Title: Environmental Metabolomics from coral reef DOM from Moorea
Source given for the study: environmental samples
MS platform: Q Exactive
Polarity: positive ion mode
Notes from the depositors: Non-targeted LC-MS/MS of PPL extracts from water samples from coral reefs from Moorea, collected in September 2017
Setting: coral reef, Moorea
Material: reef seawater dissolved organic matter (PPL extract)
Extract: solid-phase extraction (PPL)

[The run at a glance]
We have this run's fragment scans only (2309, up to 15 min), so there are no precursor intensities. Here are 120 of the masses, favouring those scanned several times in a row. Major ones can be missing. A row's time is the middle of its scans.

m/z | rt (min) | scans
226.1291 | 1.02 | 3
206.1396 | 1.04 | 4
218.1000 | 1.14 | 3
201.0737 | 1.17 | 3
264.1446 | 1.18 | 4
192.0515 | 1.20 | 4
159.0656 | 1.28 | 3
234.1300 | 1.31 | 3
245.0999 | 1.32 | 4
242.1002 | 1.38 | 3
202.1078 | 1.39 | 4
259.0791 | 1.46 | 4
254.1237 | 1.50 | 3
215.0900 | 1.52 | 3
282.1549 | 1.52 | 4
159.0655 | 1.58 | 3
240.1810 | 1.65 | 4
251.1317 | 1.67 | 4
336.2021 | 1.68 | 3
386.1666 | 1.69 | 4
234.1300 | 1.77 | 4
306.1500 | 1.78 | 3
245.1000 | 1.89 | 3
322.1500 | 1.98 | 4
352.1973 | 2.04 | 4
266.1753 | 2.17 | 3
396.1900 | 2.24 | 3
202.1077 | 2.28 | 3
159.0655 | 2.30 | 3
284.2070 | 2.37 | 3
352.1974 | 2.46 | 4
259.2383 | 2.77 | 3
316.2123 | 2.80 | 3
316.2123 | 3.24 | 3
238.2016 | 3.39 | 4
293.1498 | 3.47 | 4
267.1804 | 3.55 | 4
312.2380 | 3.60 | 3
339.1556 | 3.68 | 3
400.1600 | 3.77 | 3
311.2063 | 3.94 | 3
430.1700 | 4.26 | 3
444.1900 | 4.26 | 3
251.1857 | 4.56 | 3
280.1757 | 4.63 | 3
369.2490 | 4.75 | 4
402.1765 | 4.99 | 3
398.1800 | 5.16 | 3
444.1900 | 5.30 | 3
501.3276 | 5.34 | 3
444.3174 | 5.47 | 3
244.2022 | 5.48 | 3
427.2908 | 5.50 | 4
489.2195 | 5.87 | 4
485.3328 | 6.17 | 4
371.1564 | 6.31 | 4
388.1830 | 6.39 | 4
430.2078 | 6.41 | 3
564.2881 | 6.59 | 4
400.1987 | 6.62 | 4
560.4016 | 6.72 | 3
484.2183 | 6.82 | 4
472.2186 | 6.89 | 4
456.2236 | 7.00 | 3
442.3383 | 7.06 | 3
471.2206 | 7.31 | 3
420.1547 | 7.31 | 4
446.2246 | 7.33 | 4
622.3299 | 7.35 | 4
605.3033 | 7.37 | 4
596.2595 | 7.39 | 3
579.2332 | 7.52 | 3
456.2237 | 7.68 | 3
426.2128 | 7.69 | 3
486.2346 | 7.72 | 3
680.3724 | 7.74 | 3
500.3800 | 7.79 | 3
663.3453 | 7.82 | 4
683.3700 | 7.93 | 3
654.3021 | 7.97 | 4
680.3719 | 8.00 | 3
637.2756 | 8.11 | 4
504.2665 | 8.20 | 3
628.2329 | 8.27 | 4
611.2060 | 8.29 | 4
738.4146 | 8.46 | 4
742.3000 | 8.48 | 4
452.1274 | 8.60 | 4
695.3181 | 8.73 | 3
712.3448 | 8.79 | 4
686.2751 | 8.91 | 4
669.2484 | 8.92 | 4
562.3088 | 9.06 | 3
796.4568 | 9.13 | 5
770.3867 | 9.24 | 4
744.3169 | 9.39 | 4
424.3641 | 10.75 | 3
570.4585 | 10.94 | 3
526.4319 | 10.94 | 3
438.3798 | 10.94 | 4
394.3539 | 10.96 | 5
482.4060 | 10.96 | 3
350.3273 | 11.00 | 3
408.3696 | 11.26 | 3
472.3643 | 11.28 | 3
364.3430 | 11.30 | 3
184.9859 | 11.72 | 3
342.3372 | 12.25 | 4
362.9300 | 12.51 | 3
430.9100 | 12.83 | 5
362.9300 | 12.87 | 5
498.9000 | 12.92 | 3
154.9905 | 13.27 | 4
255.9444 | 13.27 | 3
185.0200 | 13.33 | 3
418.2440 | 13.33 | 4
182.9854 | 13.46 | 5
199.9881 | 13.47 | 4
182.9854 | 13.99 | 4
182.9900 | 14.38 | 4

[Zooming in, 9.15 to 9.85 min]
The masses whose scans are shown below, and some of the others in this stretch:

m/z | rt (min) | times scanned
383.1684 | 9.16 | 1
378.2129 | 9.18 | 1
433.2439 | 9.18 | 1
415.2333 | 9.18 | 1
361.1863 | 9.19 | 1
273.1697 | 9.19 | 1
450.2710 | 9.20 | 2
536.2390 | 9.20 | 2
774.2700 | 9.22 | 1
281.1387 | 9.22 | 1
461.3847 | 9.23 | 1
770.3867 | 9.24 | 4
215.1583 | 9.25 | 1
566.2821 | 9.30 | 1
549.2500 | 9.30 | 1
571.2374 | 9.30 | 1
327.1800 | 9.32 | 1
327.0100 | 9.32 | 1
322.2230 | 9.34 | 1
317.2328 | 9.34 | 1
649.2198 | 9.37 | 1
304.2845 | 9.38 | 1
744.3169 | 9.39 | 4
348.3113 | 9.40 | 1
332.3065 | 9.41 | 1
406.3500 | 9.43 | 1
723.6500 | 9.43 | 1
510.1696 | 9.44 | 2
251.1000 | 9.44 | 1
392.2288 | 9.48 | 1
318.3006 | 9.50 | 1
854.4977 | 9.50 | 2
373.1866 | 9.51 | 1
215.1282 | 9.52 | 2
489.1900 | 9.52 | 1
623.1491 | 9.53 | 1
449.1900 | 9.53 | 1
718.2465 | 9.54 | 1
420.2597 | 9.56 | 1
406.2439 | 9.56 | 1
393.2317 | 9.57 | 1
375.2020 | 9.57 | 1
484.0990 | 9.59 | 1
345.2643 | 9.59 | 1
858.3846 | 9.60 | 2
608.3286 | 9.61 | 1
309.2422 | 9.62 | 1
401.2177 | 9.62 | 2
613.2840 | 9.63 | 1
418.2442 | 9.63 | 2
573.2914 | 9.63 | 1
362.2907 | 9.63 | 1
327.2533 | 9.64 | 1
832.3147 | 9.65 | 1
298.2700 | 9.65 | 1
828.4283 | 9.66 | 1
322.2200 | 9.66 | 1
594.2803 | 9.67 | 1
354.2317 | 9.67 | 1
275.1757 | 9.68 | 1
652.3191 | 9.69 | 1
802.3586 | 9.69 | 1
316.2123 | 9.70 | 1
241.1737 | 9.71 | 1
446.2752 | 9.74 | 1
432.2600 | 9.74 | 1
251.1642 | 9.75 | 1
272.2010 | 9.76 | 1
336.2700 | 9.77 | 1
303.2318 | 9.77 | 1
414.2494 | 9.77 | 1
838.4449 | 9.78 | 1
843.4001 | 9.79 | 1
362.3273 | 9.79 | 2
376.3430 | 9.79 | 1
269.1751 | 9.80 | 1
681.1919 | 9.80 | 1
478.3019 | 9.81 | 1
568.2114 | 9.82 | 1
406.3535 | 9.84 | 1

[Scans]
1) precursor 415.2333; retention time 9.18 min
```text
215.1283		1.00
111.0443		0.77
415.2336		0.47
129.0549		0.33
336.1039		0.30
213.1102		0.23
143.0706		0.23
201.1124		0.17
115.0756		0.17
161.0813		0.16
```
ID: Ion formula C21H35O8+; adduct and structure open. (p = 0.96).
Peak assignments:
  415.2336 C21H35O8+ precursor
  215.1283 C11H19O4+
  201.1124 C10H17O4+
  161.0813 C7H13O4+
  143.0706 C7H11O3+
  129.0549 C6H9O3+
  115.0756 C6H11O2+
  111.0443 C6H7O2+

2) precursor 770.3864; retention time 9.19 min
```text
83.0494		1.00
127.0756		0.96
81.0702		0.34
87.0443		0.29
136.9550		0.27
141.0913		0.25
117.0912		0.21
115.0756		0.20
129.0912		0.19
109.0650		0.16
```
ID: By mass alone: 141.0913 C8H13O2+, 129.0912 C7H13O2+, 127.0756 C7H11O2+, 117.0912 C6H13O2+, 115.0756 C6H11O2+, 109.0650 C7H9O+, 87.0443 C4H7O2+, 83.0494 C5H7O+, 81.0702 C6H9+.

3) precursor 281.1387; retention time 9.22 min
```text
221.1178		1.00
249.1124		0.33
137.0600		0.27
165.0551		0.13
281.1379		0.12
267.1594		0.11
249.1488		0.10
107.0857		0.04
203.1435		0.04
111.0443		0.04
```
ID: Likely formula C15H20O5 ([M+H]+, ion C15H21O5+). (p = 0.97).
Peak assignments:
  281.1379 C15H21O5+ precursor
  249.1124 C14H17O4+ (loss of CH4O)
  221.1178 C13H17O3+ (loss of C2H4O2)
  203.1435 C14H19O+ (loss of CH2O4)
  165.0551 C9H9O3+ (loss of C6H12O2)
  137.0600 C8H9O2+ (loss of C7H12O3)
  111.0443 C6H7O2+ (loss of C9H14O3)
  107.0857 C8H11+ (loss of C7H10O5)

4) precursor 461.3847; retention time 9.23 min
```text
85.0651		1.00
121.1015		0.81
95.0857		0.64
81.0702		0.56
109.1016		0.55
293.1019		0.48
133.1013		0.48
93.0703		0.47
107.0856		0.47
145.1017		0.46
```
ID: Likely formula C26H52O6 ([M+H]+, ion C26H53O6+). This scan alone may not settle the call. (p = 0.84).
Possible structures for C26H52O6 [M+H]+ (probability):
  2,16,17,21-tetrahydroxyhexacosanoic acid, CCCCCC(O)CCCC(O)C(O)CCCCCCCCCCCCCC(O)C(=O)O 9%
  [1,2,2,3,3-pentakis(hydroxymethyl)cycloicosyl]methanol, OCC1(CO)CCCCCCCCCCCCCCCCCC(CO)(CO)C1(CO)CO 3%
  not listed 88%
Peak assignments:
  145.1017 C11H13+
  133.1013 C10H13+
  121.1015 C9H13+
  109.1016 C8H13+
  107.0856 C8H11+
  95.0857 C7H11+
  93.0703 C7H9+
  85.0651 C5H9O+
  81.0702 C6H9+

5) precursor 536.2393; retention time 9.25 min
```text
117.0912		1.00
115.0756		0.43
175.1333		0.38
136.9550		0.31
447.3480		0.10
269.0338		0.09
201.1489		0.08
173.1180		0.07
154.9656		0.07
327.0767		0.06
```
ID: By mass alone: 173.1180 C9H17O3+, 117.0912 C6H13O2+, 115.0756 C6H11O2+.

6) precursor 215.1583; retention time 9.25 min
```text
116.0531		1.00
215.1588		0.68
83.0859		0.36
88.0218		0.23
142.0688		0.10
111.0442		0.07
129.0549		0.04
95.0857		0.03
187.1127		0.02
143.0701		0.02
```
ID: Likely formula C11H22N2S ([M+H]+, ion C11H23N2S+). (p = 0.93).
Peak assignments:
  215.1588 C11H23N2S+ precursor
  142.0688 C7H12NS+ (loss of C4H11N)
  116.0531 C5H10NS+ (loss of C6H13N)
  88.0218 C3H6NS+ (loss of C8H17N)
  83.0859 C6H11+ (loss of C5H12N2S)

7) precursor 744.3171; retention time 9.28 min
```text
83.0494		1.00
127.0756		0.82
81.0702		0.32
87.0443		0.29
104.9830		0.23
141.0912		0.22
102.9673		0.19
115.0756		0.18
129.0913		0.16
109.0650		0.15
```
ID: By mass alone: 141.0912 C8H13O2+, 129.0913 C7H13O2+, 127.0756 C7H11O2+, 115.0756 C6H11O2+, 109.0650 C7H9O+, 87.0443 C4H7O2+, 83.0494 C5H7O+, 81.0702 C6H9+.

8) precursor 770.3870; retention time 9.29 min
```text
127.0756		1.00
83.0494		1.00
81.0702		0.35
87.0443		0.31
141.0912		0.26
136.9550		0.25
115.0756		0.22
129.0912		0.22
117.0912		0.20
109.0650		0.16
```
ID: By mass alone: 141.0912 C8H13O2+, 129.0912 C7H13O2+, 127.0756 C7H11O2+, 117.0912 C6H13O2+, 115.0756 C6H11O2+, 109.0650 C7H9O+, 87.0443 C4H7O2+, 83.0494 C5H7O+, 81.0702 C6H9+.

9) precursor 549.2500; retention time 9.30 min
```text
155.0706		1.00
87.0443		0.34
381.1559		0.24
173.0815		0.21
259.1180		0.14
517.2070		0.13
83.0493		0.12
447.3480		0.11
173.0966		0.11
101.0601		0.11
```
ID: Tentative formulas, best first: C32H37O8+, score 0.51. Under C32H37O8+: assigned ions: 381.1559 C19H25O8+, 259.1180 C12H19O6+, 173.0966 C12H13O+, 173.0815 C8H13O4+, 155.0706 C8H11O3+, 101.0601 C5H9O2+, 87.0443 C4H7O2+, 83.0493 C5H7O+.

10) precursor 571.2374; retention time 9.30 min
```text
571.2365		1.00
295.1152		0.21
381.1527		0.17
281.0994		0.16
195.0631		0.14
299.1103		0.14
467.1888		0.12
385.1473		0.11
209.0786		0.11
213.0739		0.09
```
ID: Likely formula C25H40O13 ([M+Na]+, ion C25H40NaO13+). (p = 0.98).
Possible structures for C25H40O13 [M+Na]+ (probability):
  CCC(O)C(=O)OC(CC)C(=O)OC(CC)C(=O)OC(CC)C(=O)OC(CC)C(=O)OC(CC)C(=O)OC 7%
  COC(=O)CC(C)OC(=O)CC(C)OC(=O)CC(C)OC(=O)CC(C)OC(=O)CC(C)OC(=O)CC(C)O (in silico) 6%
  not listed 87%
Peak assignments:
  571.2365 C25H40NaO13+ precursor
  467.1888 C21H32NaO10+ (loss of C4H8O3)
  385.1473 C16H26NaO9+ (loss of C9H14O4)
  381.1527 C17H26NaO8+ (loss of C8H14O5)
  299.1103 C12H20NaO7+
  295.1152 C13H20NaO6+
  281.0994 C12H18NaO6+
  213.0739 C8H14NaO5+
  209.0786 C9H14NaO4+
  195.0631 C8H12NaO4+

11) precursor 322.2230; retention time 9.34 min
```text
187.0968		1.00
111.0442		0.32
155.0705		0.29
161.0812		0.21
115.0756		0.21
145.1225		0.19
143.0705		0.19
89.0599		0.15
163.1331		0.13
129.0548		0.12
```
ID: Ion formula C15H32NO6+; adduct and structure open. (p = 1.00).
Peak assignments:
  163.1331 C8H19O3+ (loss of C7H13NO3)
  161.0812 C7H13O4+ (loss of C8H19NO2)
  155.0705 C8H11O3+
  145.1225 C8H17O2+ (loss of C7H15NO4)
  143.0705 C7H11O3+
  129.0548 C6H9O3+
  115.0756 C6H11O2+
  111.0442 C6H7O2+
  89.0599 C4H9O2+

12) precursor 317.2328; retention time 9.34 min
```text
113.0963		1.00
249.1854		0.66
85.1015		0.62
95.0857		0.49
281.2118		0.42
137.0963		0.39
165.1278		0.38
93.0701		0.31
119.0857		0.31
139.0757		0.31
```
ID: Likely formula C17H32O5 ([M+H]+, ion C17H33O5+). (p = 0.97).
Peak assignments:
  281.2118 C17H29O3+ (loss of 2 H2O)
  249.1854 C16H25O2+
  165.1278 C11H17O+
  139.0757 C8H11O2+
  137.0963 C9H13O+
  119.0857 C9H11+
  113.0963 C7H13O+
  95.0857 C7H11+
  93.0701 C7H9+
  85.1015 C6H13+

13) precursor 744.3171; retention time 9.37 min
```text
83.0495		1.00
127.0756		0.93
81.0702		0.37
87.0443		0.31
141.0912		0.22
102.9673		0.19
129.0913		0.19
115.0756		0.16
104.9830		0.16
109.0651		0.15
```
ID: By mass alone: 141.0912 C8H13O2+, 129.0913 C7H13O2+, 127.0756 C7H11O2+, 115.0756 C6H11O2+, 109.0651 C7H9O+, 87.0443 C4H7O2+, 83.0495 C5H7O+, 81.0702 C6H9+.

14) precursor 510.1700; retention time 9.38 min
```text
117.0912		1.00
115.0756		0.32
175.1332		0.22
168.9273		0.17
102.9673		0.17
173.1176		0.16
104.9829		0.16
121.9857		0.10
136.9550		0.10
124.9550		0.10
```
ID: By mass alone: 173.1176 C9H17O3+, 117.0912 C6H13O2+, 115.0756 C6H11O2+.

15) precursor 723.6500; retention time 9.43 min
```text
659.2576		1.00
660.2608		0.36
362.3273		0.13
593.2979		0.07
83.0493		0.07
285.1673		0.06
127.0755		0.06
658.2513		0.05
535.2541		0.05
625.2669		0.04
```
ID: Ion formula probably C45H87O6+. Some main peaks are unassigned, so the spectrum may be mixed.

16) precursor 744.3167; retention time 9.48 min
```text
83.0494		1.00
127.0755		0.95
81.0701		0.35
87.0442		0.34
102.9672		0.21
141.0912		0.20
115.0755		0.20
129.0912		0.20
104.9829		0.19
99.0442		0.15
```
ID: By mass alone: 141.0912 C8H13O2+, 129.0912 C7H13O2+, 127.0755 C7H11O2+, 115.0755 C6H11O2+, 99.0442 C5H7O2+, 87.0442 C4H7O2+, 83.0494 C5H7O+, 81.0701 C6H9+.

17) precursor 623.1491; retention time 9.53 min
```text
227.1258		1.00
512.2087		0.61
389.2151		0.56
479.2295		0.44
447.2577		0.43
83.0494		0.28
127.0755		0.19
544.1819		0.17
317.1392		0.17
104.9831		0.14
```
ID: By mass alone: 127.0755 C7H11O2+, 83.0494 C5H7O+.

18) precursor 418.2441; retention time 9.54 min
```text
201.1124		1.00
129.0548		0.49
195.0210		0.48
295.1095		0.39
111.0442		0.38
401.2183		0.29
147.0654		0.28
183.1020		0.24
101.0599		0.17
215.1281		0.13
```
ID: Ion formula C20H36NO8+; adduct and structure open. (p = 1.00).
Peak assignments:
  401.2183 C20H33O8+ (loss of NH3)
  215.1281 C11H19O4+
  201.1124 C10H17O4+
  183.1020 C10H15O3+
  147.0654 C6H11O4+
  129.0548 C6H9O3+
  111.0442 C6H7O2+
  101.0599 C5H9O2+

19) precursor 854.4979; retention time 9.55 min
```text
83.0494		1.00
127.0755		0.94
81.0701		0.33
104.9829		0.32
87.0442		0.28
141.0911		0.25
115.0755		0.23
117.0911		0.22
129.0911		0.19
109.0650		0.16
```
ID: By mass alone: 141.0911 C8H13O2+, 129.0911 C7H13O2+, 127.0755 C7H11O2+, 117.0911 C6H13O2+, 115.0755 C6H11O2+, 109.0650 C7H9O+, 87.0442 C4H7O2+, 83.0494 C5H7O+, 81.0701 C6H9+.

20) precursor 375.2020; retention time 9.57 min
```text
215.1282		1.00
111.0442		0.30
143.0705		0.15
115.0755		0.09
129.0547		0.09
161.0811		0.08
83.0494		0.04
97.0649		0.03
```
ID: Ion formula C18H31O8+; adduct and structure open. (p = 1.00).
Peak assignments:
  215.1282 C11H19O4+ (loss of C7H12O4)
  161.0811 C7H13O4+
  143.0705 C7H11O3+
  129.0547 C6H9O3+
  115.0755 C6H11O2+
  111.0442 C6H7O2+

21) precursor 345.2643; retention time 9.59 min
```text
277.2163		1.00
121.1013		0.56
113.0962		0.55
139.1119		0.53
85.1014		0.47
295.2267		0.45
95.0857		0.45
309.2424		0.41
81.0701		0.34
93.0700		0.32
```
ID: Tentatively the lipid FA 18:1;O3 methyl ester (C19H36O5, [M+H]+). (p = 0.54).
Peak assignments:
  309.2424 C19H33O3+ (loss of 2 H2O)
  295.2267 C18H31O3+
  277.2163 C18H29O2+
  139.1119 C9H15O+
  121.1013 C9H13+
  113.0962 C7H13O+
  95.0857 C7H11+
  93.0700 C7H9+
  85.1014 C6H13+
  81.0701 C6H9+

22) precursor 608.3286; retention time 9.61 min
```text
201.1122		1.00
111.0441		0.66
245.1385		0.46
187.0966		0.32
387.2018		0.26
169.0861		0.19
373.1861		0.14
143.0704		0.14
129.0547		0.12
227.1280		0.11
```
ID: Likely formula C28H46O13 ([M+NH4]+, ion C28H50NO13+). (p = 0.99).
Peak assignments:
  387.2018 C19H31O8+
  373.1861 C18H29O8+
  245.1385 C12H21O5+
  227.1280 C12H19O4+
  201.1122 C10H17O4+
  187.0966 C9H15O4+
  169.0861 C9H13O3+
  143.0704 C7H11O3+
  129.0547 C6H9O3+
  111.0441 C6H7O2+

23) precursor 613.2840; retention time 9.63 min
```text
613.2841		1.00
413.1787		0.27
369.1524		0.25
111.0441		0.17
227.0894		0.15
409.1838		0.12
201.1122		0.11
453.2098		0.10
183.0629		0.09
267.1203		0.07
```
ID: Appears at about the same time as scan 22, and together they fit one molecule, C28H46O13, as [M+NH4]+ there and [M+Na]+ here. The ion is then C28H46NaO13+.
Peak assignments:
  613.2841 C28H46NaO13+ precursor
  453.2098 C21H34NaO9+ (loss of C7H12O4)
  413.1787 C18H30NaO9+
  409.1838 C19H30NaO8+
  369.1524 C16H26NaO8+
  267.1203 C12H20NaO5+
  227.0894 C9H16NaO5+
  201.1122 C10H17O4+
  183.0629 C7H12NaO4+
  111.0441 C6H7O2+

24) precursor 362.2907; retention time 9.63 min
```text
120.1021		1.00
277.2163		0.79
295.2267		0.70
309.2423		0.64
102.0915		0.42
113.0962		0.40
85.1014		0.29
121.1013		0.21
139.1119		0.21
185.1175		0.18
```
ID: Appears at about the same time as scan 21, and the two masses fit one molecule, C19H36O5, as [M+H]+ there and [M+NH4]+ here. The ion is then C19H40NO5+.
Peak assignments:
  309.2423 C19H33O3+ (loss of 2 H2O + NH3)
  295.2267 C18H31O3+
  277.2163 C18H29O2+
  185.1175 C10H17O3+
  139.1119 C9H15O+
  121.1013 C9H13+
  113.0962 C7H13O+
  85.1014 C6H13+

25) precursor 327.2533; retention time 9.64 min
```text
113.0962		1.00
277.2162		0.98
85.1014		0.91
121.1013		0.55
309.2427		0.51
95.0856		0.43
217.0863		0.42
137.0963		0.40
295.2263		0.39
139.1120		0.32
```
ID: Likely formula C19H34O4 ([M+H]+, ion C19H35O4+). (p = 0.92).
Peak assignments:
  309.2427 C19H33O3+ (loss of H2O)
  295.2263 C18H31O3+ (loss of CH4O)
  277.2162 C18H29O2+
  139.1120 C9H15O+ (loss of C10H20O3)
  137.0963 C9H13O+ (loss of C10H22O3)
  121.1013 C9H13+
  113.0962 C7H13O+
  95.0856 C7H11+
  85.1014 C6H13+

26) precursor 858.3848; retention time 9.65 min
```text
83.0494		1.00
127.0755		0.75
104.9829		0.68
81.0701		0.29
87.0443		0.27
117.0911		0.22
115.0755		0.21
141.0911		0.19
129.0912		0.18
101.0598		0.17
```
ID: By mass alone: 141.0911 C8H13O2+, 129.0912 C7H13O2+, 127.0755 C7H11O2+, 117.0911 C6H13O2+, 115.0755 C6H11O2+, 101.0598 C5H9O2+, 87.0443 C4H7O2+, 83.0494 C5H7O+, 81.0701 C6H9+.

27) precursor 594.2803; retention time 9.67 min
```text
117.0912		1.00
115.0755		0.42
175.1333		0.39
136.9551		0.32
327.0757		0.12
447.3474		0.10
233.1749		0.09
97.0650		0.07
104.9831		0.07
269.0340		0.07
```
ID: By mass alone: 117.0912 C6H13O2+, 115.0755 C6H11O2+, 97.0650 C6H9O+.

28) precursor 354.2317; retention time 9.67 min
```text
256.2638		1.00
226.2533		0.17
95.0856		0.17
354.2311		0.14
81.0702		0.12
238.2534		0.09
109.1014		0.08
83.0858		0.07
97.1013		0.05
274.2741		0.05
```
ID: Likely formula C16H35NO5S ([M+H]+, ion C16H36NO5S+). (p = 0.96).
Peak assignments:
  354.2311 C16H36NO5S+ precursor
  274.2741 C16H36NO2+ (loss of SO3)
  256.2638 C16H34NO+ (loss of H2O4S)
  226.2533 C15H32N+ (loss of CH4O5S)
  109.1014 C8H13+
  97.1013 C7H13+
  95.0856 C7H11+
  83.0858 C6H11+
  81.0702 C6H9+

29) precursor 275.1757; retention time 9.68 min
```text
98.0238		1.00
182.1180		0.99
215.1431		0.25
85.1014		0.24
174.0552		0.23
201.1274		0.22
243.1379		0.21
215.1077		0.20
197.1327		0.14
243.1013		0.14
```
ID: Likely formula C16H22N2O2 ([M+H]+, ion C16H23N2O2+). (p = 0.98). Class: Benzene and substituted derivatives.
Peak assignments:
  215.1431 C15H19O+ (loss of CH4N2O)
  215.1077 C14H15O2+ (loss of C2H8N2)
  201.1274 C14H17O+ (loss of C2H6N2O)
  197.1327 C15H17+ (loss of CH6N2O2)
  182.1180 C10H16NO2+ (loss of C6H7N)
  174.0552 C10H8NO2+ (loss of C6H15N)
  98.0238 C4H4NO2+ (loss of C12H19N)
  85.1014 C6H13+ (loss of C10H10N2O2)

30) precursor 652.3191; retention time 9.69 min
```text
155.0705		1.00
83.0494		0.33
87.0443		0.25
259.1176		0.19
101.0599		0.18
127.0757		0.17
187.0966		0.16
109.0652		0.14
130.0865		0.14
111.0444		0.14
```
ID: Likely formula C29H46O15 ([M+NH4]+, ion C29H50NO15+). (p = 0.91). Class: Carboxylic acids and derivatives.
Peak assignments:
  259.1176 C12H19O6+
  187.0966 C9H15O4+
  155.0705 C8H11O3+
  127.0757 C7H11O2+
  111.0444 C6H7O2+
  109.0652 C7H9O+
  101.0599 C5H9O2+
  87.0443 C4H7O2+
  83.0494 C5H7O+

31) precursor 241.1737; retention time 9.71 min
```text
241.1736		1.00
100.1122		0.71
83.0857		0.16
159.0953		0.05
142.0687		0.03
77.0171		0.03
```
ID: Neutral formula C13H24N2S ([M+H]+); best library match N,N'-Dicyclohexylthiourea, SMILES S=C(NC1CCCCC1)NC1CCCCC1.
Peak assignments:
  241.1736 C13H25N2S+ precursor
  159.0953 C7H15N2S+ (piece *NC(=S)NC1CCCCC1)
  142.0687 C7H12NS+ (piece *C(=S)NC1CCCCC1)
  100.1122 C6H14N+ (piece *NC1CCCCC1)
  83.0857 C6H11+ (piece *C1CCCCC1)

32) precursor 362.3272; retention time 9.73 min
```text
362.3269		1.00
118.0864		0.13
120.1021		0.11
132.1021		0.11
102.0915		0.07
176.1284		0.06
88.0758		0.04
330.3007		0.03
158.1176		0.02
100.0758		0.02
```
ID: Ion formula C20H44NO4+; adduct and structure open. (p = 1.00).
Peak assignments:
  362.3269 C20H44NO4+ precursor
  330.3007 C19H40NO3+ (loss of CH4O)
  176.1284 C8H18NO3+ (loss of C12H26O)
  158.1176 C8H16NO2+
  132.1021 C6H14NO2+
  120.1021 C5H14NO2+
  118.0864 C5H12NO2+
  102.0915 C5H12NO+
  100.0758 C5H10NO+
  88.0758 C4H10NO+

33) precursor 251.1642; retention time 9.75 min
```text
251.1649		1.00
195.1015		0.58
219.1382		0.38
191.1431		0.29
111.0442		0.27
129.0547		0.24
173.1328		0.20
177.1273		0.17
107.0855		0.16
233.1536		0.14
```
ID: Likely formula C15H22O3 ([M+H]+, ion C15H23O3+). (p = 0.75).
Peak assignments:
  251.1649 C15H23O3+ precursor
  233.1536 C15H21O2+ (loss of H2O)
  219.1382 C14H19O2+ (loss of CH4O)
  195.1015 C11H15O3+ (loss of C4H8)
  191.1431 C13H19O+ (loss of C2H4O2)
  177.1273 C12H17O+ (loss of C3H6O2)
  173.1328 C13H17+ (loss of C2H6O3)
  129.0547 C6H9O3+ (loss of C9H14)
  111.0442 C6H7O2+ (loss of C9H16O)
  107.0855 C8H11+ (loss of C7H12O3)

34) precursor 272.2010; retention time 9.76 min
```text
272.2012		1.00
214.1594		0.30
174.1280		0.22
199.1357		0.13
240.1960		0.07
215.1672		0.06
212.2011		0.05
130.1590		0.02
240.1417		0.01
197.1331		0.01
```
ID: Ion formula probably C18H26NO+. (p = 0.84).
Peak assignments:
  272.2012 C18H26NO+ precursor
  215.1672 C15H21N+•
  214.1594 C15H20N+ (loss of C3H6O)
  199.1357 C14H17N+•
  197.1331 C15H17+ (loss of C3H9NO)
  174.1280 C12H16N+ (loss of C6H10O)
  130.1590 C8H20N+ (loss of C10H6O)

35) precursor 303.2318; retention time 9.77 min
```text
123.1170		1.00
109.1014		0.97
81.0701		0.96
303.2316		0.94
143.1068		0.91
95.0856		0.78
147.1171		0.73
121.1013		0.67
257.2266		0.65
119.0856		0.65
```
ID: Ion formula C20H31O2+; adduct and structure open. (p = 1.00).
Peak assignments:
  303.2316 C20H31O2+ precursor
  257.2266 C19H29+ (loss of CH2O2)
  147.1171 C11H15+ (loss of C9H16O2)
  143.1068 C8H15O2+ (loss of C12H16)
  123.1170 C9H15+ (loss of C11H16O2)
  121.1013 C9H13+ (loss of C11H18O2)
  119.0856 C9H11+ (loss of C11H20O2)
  109.1014 C8H13+ (loss of C12H18O2)
  95.0856 C7H11+
  81.0701 C6H9+

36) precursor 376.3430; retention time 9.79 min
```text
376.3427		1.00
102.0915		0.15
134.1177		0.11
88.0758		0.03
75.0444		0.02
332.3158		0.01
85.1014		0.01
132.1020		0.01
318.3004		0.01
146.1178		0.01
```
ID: Ion formula C21H46NO4+; adduct and structure open. (p = 1.00). Class: Organonitrogen compounds.
Peak assignments:
  376.3427 C21H46NO4+ precursor
  332.3158 C19H42NO3+ (loss of C2H4O)
  318.3004 C18H40NO3+ (loss of C3H6O)
  146.1178 C7H16NO2+
  134.1177 C6H16NO2+
  132.1020 C6H14NO2+
  102.0915 C5H12NO+
  88.0758 C4H10NO+
  85.1014 C6H13+
  75.0444 C3H7O2+

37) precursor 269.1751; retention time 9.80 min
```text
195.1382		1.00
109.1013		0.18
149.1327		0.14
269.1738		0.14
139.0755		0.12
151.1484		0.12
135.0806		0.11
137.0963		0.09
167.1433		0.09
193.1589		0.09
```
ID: Likely formula C15H24O4 ([M+H]+, ion C15H25O4+). (p = 0.91).
Peak assignments:
  269.1738 C15H25O4+ precursor
  195.1382 C12H19O2+ (loss of C3H6O2)
  193.1589 C13H21O+ (loss of C2H4O3)
  167.1433 C11H19O+ (loss of C4H6O3)
  151.1484 C11H19+ (loss of C4H6O4)
  149.1327 C11H17+ (loss of C4H8O4)
  139.0755 C8H11O2+ (loss of C7H14O2)
  137.0963 C9H13O+ (loss of C6H12O3)
  135.0806 C9H11O+ (loss of C6H14O3)
  109.1013 C8H13+ (loss of C7H12O4)

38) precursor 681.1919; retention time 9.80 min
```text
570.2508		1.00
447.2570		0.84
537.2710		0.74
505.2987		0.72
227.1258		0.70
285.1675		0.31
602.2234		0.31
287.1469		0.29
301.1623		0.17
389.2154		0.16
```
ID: Unknown.

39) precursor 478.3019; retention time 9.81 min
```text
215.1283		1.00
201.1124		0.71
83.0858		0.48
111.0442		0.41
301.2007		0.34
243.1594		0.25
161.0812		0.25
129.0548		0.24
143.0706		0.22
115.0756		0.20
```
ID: Likely formula C23H40O9 ([M+NH4]+, ion C23H44NO9+). (p = 0.99).
Peak assignments:
  301.2007 C16H29O5+ (loss of C7H15NO4)
  243.1594 C13H23O4+
  215.1283 C11H19O4+
  201.1124 C10H17O4+
  161.0812 C7H13O4+
  143.0706 C7H11O3+
  129.0548 C6H9O3+
  115.0756 C6H11O2+
  111.0442 C6H7O2+
  83.0858 C6H11+

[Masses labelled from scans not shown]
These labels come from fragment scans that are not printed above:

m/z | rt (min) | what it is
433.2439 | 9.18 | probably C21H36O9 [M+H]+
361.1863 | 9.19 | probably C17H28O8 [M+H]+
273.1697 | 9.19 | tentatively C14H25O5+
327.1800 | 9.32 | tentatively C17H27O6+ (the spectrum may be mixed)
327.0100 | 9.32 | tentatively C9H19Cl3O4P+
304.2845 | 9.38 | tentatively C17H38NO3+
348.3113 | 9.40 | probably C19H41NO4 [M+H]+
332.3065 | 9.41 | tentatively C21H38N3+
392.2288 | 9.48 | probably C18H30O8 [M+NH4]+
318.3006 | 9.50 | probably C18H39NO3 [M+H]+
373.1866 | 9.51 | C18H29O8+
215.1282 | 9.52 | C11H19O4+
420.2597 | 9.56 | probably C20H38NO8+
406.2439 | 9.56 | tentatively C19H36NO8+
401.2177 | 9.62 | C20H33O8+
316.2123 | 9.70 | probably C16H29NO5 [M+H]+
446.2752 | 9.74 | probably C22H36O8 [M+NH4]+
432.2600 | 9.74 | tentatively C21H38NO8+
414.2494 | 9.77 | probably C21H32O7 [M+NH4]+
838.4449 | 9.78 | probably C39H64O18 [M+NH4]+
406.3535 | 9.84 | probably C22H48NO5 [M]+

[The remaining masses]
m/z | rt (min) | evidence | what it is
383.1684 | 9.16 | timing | probably [M+Na]+ of the molecule that gives 361.1863 (C17H28O8)
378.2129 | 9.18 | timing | probably [M+NH4]+ of the molecule that gives 361.1863 (C17H28O8)
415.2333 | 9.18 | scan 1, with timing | probably [M+H-H2O]+ of the molecule that gives 433.2439 (C21H36O9)
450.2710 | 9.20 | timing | probably [M+NH4]+ of the molecule that gives 433.2439 (C21H36O9)
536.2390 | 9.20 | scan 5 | unlabelled
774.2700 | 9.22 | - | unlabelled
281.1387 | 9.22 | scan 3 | probably C15H20O5 [M+H]+
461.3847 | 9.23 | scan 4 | probably C26H52O6 [M+H]+
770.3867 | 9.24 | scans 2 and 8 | unlabelled
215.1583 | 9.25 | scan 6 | probably C11H22N2S [M+H]+
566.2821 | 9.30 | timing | probably [M+NH4]+ of the molecule that gives 571.2374 (C25H40O13)
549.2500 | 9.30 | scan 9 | unlabelled
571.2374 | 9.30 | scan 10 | probably C25H40O13 [M+Na]+
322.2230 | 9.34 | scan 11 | C15H32NO6+
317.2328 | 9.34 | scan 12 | probably C17H32O5 [M+H]+
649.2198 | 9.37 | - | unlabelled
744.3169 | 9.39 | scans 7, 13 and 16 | unlabelled
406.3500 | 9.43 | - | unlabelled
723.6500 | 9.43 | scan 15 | tentatively C45H87O6+ (the spectrum may be mixed)
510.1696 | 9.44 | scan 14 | unlabelled
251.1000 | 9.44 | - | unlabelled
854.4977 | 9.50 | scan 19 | unlabelled
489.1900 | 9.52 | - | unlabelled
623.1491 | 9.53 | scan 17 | unlabelled
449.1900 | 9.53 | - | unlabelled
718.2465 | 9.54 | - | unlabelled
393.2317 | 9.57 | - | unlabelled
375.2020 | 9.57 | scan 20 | C18H31O8+
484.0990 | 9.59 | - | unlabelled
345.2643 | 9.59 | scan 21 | tentatively FA 18:1;O3 methyl ester, C19H36O5 [M+H]+
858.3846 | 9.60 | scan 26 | unlabelled
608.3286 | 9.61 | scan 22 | probably C28H46O13 [M+NH4]+
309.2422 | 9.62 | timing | probably [M+H-2H2O]+ of the molecule that gives 345.2643 (tentatively FA 18:1;O3 methyl ester)
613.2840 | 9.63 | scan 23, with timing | probably [M+Na]+ of the molecule that gives 608.3286 (C28H46O13)
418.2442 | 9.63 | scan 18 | C20H36NO8+
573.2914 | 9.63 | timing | probably [M+H-H2O]+ of the molecule that gives 608.3286 (C28H46O13)
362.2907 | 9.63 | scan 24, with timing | probably [M+NH4]+ of the molecule that gives 345.2643 (tentatively FA 18:1;O3 methyl ester)
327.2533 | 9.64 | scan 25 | probably C19H34O4 [M+H]+
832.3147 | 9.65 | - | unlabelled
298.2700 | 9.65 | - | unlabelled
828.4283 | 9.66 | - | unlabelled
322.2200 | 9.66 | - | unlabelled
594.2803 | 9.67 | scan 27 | unlabelled
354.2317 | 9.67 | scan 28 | probably C16H35NO5S [M+H]+
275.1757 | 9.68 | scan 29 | probably C16H22N2O2 [M+H]+
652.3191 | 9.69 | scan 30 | probably C29H46O15 [M+NH4]+
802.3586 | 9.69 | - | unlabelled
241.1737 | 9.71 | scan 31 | putatively N,N'-Dicyclohexylthiourea, C13H24N2S [M+H]+, usually a lab contaminant
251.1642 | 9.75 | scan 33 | probably C15H22O3 [M+H]+
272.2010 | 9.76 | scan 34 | tentatively C18H26NO+
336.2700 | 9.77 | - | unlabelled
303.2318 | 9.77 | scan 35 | C20H31O2+
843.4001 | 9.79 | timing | probably [M+Na]+ of the molecule that gives 838.4449 (C39H64O18)
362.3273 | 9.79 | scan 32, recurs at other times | C20H44NO4+ (perhaps background, or a peak's tail)
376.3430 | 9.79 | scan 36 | C21H46NO4+
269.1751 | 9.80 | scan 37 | probably C15H24O4 [M+H]+
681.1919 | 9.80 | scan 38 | unlabelled
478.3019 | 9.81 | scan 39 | probably C23H40O9 [M+NH4]+
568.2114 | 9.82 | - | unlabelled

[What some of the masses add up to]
- At 9.18 min, 3 masses probably come from one molecule, C21H36O9: 433.2439 [M+H]+, 450.2710 [M+NH4]+ and 415.2333 [M+H-H2O]+.
- At 9.19 min, 3 masses probably come from one molecule, C17H28O8: 361.1863 [M+H]+, 383.1684 [M+Na]+ and 378.2129 [M+NH4]+.
- At 9.30 min, 2 masses probably come from one molecule, C25H40O13: 571.2374 [M+Na]+ and 566.2821 [M+NH4]+.
- At 9.59 min, 3 masses probably come from one molecule, tentatively FA 18:1;O3 methyl ester (C19H36O5): 345.2643 [M+H]+, 362.2907 [M+NH4]+ and 309.2422 [M+H-2H2O]+.
- At 9.61 min, 3 masses probably come from one molecule, C28H46O13: 608.3286 [M+NH4]+, 613.2840 [M+Na]+ and 573.2914 [M+H-H2O]+.
- At 9.78 min, 2 masses probably come from one molecule, C39H64O18: 838.4449 [M+NH4]+ and 843.4001 [M+Na]+.